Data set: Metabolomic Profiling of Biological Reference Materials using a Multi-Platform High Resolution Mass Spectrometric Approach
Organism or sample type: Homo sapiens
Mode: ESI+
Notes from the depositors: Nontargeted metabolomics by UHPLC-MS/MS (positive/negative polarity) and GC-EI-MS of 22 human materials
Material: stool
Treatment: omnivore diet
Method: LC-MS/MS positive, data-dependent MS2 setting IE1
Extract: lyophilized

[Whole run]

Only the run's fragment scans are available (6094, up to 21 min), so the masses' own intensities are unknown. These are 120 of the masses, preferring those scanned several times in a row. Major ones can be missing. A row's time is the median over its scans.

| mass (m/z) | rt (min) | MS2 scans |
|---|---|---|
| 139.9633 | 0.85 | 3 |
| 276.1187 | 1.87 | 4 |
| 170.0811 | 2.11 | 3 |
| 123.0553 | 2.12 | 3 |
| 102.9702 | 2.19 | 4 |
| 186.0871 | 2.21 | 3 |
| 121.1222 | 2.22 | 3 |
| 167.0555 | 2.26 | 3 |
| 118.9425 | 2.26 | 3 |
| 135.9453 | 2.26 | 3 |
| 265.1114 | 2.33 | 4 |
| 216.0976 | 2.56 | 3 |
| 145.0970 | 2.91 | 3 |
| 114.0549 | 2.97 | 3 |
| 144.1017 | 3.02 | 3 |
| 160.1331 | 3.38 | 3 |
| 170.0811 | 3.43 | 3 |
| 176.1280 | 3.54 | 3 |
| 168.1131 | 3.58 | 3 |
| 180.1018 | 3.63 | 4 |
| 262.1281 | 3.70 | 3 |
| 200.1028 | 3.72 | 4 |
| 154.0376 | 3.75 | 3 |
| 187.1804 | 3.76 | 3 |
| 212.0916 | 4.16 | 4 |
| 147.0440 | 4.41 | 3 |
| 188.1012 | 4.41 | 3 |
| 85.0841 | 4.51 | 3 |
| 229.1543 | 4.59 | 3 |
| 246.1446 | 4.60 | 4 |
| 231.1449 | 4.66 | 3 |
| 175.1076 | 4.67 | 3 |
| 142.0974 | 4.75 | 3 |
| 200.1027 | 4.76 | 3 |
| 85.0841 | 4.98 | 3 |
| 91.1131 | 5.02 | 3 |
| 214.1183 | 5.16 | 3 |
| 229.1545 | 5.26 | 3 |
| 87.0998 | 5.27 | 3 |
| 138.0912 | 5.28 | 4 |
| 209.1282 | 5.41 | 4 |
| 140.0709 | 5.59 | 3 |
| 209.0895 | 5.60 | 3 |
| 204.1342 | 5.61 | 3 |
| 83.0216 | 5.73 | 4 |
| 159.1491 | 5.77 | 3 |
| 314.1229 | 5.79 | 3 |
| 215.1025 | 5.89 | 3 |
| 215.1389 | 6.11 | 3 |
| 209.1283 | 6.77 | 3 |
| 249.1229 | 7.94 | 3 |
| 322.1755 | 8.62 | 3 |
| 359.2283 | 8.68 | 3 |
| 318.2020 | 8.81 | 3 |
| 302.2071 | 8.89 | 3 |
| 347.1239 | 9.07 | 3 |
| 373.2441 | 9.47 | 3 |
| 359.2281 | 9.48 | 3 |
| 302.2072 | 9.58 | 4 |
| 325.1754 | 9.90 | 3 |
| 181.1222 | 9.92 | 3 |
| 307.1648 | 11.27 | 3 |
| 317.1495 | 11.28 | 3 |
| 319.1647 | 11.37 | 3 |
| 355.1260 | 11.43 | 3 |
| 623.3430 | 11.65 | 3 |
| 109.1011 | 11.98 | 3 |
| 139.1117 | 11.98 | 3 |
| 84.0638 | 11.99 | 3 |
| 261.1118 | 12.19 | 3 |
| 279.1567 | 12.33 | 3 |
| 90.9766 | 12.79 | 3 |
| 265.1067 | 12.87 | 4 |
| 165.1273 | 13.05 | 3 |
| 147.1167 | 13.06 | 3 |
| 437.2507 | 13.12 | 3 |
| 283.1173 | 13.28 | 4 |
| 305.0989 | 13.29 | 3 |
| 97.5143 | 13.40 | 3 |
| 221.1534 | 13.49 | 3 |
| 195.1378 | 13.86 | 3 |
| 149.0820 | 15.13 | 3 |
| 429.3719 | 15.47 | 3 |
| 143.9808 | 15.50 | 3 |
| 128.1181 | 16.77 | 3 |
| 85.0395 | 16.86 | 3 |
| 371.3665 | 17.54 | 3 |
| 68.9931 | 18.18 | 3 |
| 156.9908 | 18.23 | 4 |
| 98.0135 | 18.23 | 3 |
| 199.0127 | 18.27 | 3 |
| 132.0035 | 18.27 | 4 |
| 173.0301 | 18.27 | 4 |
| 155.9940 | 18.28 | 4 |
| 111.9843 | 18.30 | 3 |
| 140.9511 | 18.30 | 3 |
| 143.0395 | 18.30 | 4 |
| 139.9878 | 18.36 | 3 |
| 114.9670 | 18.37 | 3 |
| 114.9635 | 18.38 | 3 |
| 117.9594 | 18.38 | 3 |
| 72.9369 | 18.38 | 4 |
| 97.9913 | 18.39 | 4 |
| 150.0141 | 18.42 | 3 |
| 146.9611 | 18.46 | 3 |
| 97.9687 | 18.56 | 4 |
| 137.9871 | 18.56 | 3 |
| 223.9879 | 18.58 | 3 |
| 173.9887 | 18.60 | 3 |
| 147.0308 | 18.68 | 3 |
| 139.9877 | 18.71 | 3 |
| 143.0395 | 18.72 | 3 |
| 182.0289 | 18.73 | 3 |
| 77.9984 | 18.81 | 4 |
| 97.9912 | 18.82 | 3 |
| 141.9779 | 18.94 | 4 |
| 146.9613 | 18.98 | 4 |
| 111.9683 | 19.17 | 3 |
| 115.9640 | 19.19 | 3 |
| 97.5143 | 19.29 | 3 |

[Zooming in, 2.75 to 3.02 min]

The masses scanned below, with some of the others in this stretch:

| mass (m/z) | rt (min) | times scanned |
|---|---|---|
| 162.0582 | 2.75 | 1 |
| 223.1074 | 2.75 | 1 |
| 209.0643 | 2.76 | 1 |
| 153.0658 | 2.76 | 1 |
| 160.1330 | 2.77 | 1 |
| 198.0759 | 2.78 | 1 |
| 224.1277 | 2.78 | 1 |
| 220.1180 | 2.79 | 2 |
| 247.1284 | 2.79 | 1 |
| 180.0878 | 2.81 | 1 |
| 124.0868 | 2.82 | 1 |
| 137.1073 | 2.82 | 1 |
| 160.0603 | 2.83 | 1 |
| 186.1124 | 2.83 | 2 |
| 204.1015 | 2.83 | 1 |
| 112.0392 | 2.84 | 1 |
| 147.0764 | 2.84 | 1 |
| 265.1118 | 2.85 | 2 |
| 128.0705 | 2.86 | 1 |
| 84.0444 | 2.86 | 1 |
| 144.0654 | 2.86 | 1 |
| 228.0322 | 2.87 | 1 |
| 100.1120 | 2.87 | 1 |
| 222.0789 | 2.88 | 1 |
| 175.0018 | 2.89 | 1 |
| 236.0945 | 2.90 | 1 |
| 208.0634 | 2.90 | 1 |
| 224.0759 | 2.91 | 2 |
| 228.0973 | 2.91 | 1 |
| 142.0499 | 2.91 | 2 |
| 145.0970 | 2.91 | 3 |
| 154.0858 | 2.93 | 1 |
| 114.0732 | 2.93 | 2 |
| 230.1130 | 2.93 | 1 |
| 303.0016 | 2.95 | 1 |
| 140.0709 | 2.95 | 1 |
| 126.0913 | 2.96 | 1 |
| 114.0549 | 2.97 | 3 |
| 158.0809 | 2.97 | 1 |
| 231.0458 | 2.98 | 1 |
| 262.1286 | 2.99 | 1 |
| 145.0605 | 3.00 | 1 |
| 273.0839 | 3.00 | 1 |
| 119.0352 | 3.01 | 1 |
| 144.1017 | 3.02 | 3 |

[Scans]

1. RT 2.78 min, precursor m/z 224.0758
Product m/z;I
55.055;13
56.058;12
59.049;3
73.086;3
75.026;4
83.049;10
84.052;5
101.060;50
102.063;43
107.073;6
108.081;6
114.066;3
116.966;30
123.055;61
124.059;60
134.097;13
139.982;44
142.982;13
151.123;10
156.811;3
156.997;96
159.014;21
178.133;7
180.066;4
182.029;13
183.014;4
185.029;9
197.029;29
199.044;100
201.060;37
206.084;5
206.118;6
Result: Neutral losses: C3H6 to 182.029. Low-mass fragments fit 134.097 C9H12N+, 123.055 C6H7N2O+, 108.081 C7H10N+, 83.049 C5H7O+, 55.055 C4H7+.

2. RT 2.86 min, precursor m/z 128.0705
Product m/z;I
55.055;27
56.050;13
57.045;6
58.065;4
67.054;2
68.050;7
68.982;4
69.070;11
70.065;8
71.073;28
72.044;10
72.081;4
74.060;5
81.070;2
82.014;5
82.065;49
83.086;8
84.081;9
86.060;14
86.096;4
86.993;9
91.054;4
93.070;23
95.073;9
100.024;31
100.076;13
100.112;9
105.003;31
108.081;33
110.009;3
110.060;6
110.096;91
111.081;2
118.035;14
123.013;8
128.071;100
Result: Ion formula C6H10NO2+; adduct and structure open. This scan alone may not settle the call.

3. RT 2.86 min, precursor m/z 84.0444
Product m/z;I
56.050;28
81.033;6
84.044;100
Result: C4H6NO+; most likely C4H5NO as [M+H]+. No structure assigned. Confidence 0.82.
Annotated peaks: 56.050: C3H6N+; 84.044: C4H6NO+ precursor

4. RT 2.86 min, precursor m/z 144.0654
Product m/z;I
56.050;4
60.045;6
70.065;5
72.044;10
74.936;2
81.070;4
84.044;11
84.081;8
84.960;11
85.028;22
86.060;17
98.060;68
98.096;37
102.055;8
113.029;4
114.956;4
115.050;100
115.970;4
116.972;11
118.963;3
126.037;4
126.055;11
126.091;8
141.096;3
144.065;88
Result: Ion formula C6H10NO3+; adduct and structure open.

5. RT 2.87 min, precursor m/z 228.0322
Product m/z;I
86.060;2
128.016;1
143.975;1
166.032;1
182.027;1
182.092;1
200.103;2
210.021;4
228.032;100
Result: Neutral losses: H2O to 210.021, CH2O2 to 182.027. Low-mass fragments fit 86.060 C4H8NO+.

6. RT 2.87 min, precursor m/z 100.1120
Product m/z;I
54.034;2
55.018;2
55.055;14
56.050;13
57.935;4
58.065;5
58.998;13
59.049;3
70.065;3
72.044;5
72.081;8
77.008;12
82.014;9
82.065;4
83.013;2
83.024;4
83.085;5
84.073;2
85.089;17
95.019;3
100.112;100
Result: C6H14N+; most likely C6H13N as [M+H]+. No structure assigned.

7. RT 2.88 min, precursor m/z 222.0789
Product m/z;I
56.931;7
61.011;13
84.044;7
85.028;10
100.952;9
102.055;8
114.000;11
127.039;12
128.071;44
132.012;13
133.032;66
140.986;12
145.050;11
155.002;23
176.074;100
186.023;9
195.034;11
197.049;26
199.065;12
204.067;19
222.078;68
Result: C8H16NO4S+; most likely C8H15NO4S as [M+H]+. No structure assigned. Confidence 0.95.
Annotated peaks: 61.011: C2H5S+; 84.044: C4H6NO+; 85.028: C4H5O2+; 102.055: C4H8NO2+; 114.000: C4H4NOS+; 127.039: C6H7O3+; 128.071: C6H10NO2+; 132.012: C4H6NO2S+; 133.032: C5H9O2S+; 145.050: C6H9O4+; 176.074: C7H14NO2S+; 222.078: C8H16NO4S+ precursor

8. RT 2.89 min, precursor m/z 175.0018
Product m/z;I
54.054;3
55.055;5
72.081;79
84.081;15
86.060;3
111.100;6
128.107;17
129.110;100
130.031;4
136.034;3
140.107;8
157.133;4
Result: No confident match or formula.

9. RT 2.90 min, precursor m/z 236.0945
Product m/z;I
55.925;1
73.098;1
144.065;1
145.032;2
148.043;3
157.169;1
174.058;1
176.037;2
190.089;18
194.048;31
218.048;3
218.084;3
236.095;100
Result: Best ion formula, uncertain: C9H18NO4S+. Another ion of the same compound would help confirm this. Confidence 0.56.
Annotated peaks: 144.065: C6H10NO3+; 145.032: C6H9O2S+; 148.043: C5H10NO2S+; 174.058: C7H12NO2S+; 176.037: C6H10NO3S+; 190.089: C8H16NO2S+; 194.048: C6H12NO4S+; 218.084: C9H16NO3S+; 236.095: C9H18NO4S+ precursor

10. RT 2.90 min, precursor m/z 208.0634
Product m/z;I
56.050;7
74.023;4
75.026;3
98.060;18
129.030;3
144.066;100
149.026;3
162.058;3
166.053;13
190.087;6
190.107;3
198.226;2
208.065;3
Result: C7H14NO4S+; most likely C7H13NO4S as [M+H]+. No structure assigned. Confidence 0.98.
Chance of each structure for C7H13NO4S [M+H]+: N-Acetylmethionine sulfoxide, CC(=O)NC(CCS(C)=O)C(=O)O 0.23; not listed 0.77
Annotated peaks: 56.050: C3H6N+; 98.060: C5H8NO+; 144.066: C6H10NO3+; 166.053: C5H12NO3S+; 208.065: C7H14NO4S+ precursor

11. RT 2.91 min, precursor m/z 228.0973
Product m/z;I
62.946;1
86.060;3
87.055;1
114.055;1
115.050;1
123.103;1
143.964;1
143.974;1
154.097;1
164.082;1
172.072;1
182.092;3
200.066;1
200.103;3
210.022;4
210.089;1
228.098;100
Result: Best ion formula, uncertain: C9H14N3O4+. Confidence 0.79.
Annotated peaks: 86.060: C4H8NO+; 87.055: C3H7N2O+; 114.055: C5H8NO2+; 115.050: C4H7N2O2+; 154.097: C7H12N3O+; 164.082: C8H10N3O+; 172.072: C6H10N3O3+; 182.092: C8H12N3O2+; 200.066: C7H10N3O4+; 200.103: C8H14N3O3+; 228.098: C9H14N3O4+ precursor

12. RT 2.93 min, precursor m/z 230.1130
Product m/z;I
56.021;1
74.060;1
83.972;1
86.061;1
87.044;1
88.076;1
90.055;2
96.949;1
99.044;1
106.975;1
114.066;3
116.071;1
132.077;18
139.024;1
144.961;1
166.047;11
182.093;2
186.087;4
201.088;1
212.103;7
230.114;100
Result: Best ion formula, uncertain: C9H16N3O4+. This scan alone may not settle the call. Confidence 0.85.
Annotated peaks: 74.060: C3H8NO+; 86.061: C4H8NO+; 87.044: C4H7O2+; 88.076: C4H10NO+; 90.055: C3H8NO2+; 99.044: C5H7O2+; 114.066: C4H8N3O+; 132.077: C4H10N3O2+; 186.087: C7H12N3O3+; 212.103: C9H14N3O3+; 230.114: C9H16N3O4+ precursor

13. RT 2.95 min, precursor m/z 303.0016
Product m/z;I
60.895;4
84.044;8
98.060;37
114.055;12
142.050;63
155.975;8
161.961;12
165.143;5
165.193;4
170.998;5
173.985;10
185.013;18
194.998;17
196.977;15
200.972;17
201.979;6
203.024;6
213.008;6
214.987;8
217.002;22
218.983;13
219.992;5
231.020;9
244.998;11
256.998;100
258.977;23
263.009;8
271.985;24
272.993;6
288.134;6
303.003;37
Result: Reads as iron adduct ion (FeC7H11N4O6+). Confidence 0.56.

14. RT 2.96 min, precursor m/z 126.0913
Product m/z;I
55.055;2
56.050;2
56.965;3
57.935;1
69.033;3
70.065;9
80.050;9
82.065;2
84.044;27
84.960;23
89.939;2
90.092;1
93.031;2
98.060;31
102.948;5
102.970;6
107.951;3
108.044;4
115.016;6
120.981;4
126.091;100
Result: Best ion formula, uncertain: C7H12NO+. Confidence 0.81.
Annotated peaks: 55.055: C4H7+; 56.050: C3H6N+; 69.033: C4H5O+; 70.065: C4H8N+; 80.050: C5H6N+; 82.065: C5H8N+; 84.044: C4H6NO+; 98.060: C5H8NO+; 126.091: C7H12NO+ precursor

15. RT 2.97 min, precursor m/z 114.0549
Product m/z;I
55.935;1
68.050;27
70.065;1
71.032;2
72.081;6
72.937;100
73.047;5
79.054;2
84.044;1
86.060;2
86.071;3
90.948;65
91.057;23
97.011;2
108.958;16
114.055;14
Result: Ion formula C5H8NO2+; adduct and structure open. This scan alone may not settle the call. Some main peaks are unassigned, so the spectrum may be mixed.

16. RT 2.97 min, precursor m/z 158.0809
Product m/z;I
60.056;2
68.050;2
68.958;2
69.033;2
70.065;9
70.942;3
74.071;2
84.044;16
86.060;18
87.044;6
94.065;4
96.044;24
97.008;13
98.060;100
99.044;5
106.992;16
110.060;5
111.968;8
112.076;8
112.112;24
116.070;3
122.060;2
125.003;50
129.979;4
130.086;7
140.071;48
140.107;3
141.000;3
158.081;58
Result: C7H12NO3+; most likely C7H11NO3 as [M+H]+. No structure assigned. Confidence 0.71.
Chance of each structure for C7H11NO3 [M+H]+: Paramethadione, CCC1(C)OC(=O)N(C)C1=O 0.07; N-acetylproline, CC(=O)N1CCCC1C(=O)O 0.03; not listed 0.90
Annotated peaks: 70.065: C4H8N+; 84.044: C4H6NO+; 86.060: C4H8NO+; 87.044: C4H7O2+; 96.044: C5H6NO+; 98.060: C5H8NO+; 99.044: C5H7O2+; 110.060: C6H8NO+; 112.076: C6H10NO+; 130.086: C6H12NO2+; 140.071: C7H10NO2+; 158.081: C7H12NO3+ precursor

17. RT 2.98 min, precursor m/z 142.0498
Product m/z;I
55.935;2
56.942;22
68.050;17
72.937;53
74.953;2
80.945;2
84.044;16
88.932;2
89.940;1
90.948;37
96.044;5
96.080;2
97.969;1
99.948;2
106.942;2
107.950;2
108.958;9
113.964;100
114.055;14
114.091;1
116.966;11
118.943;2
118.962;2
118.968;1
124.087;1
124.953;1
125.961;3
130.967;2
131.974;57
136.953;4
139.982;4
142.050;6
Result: Ion formula C6H8NO3+; adduct and structure open. Another ion of the same compound would help confirm this. Some main peaks are unassigned, so the spectrum may be mixed.

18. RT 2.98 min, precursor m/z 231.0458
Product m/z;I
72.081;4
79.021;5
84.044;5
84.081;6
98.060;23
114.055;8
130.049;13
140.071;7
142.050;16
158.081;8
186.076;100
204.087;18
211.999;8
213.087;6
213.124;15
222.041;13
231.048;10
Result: Unassigned.

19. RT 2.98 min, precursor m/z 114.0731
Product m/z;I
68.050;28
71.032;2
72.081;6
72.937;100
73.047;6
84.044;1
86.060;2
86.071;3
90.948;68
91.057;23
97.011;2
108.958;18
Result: Unknown.

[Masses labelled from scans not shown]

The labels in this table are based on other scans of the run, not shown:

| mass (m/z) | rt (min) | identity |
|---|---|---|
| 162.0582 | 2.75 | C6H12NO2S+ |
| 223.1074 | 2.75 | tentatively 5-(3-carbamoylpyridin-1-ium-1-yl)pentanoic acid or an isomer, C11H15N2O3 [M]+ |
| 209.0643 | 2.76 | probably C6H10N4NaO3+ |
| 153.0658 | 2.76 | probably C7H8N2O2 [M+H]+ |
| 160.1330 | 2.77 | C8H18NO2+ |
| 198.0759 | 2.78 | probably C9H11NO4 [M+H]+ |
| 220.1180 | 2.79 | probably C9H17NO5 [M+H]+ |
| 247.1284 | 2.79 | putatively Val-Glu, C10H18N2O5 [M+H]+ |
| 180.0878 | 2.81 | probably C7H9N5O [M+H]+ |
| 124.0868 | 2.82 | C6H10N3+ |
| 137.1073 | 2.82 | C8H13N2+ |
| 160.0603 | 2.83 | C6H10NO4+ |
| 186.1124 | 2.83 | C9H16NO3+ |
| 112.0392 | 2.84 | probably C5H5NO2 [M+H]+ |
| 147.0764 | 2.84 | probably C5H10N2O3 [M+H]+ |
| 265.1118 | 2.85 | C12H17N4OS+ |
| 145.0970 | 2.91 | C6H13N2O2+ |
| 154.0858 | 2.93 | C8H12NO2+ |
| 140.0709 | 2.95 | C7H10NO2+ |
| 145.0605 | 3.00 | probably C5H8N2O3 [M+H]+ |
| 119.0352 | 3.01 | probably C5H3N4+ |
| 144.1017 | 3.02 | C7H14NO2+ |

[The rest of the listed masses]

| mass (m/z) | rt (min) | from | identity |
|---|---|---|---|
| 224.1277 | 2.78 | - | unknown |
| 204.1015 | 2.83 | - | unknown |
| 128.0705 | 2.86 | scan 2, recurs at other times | probably C6H10NO2+ (perhaps background, or a peak's tail) |
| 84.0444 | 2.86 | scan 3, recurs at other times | probably C4H5NO [M+H]+ (perhaps background, or a peak's tail) |
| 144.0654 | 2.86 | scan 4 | probably C6H10NO3+ |
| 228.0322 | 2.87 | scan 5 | unknown |
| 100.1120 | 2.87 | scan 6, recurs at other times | probably C6H13N [M+H]+ (perhaps background, or a peak's tail) |
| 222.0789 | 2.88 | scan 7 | probably C8H15NO4S [M+H]+ |
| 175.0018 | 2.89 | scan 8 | unknown |
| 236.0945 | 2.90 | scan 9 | tentatively C9H18NO4S+ |
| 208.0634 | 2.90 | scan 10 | probably C7H13NO4S [M+H]+ |
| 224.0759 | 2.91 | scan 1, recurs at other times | unknown (perhaps background, or a peak's tail) |
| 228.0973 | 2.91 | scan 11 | tentatively C9H14N3O4+ |
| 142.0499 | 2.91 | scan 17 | probably C6H8NO3+ (the spectrum may be mixed) |
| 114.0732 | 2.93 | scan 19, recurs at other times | unknown (perhaps background, or a peak's tail) |
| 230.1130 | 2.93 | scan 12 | tentatively C9H16N3O4+ |
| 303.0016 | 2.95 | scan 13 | probably an iron adduct ion |
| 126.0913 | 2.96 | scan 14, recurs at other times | tentatively C7H12NO+ (perhaps background, or a peak's tail) |
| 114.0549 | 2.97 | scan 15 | probably C5H8NO2+ (the spectrum may be mixed) |
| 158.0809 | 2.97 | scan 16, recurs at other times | probably C7H11NO3 [M+H]+ (perhaps background, or a peak's tail) |
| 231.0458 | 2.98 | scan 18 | unknown |
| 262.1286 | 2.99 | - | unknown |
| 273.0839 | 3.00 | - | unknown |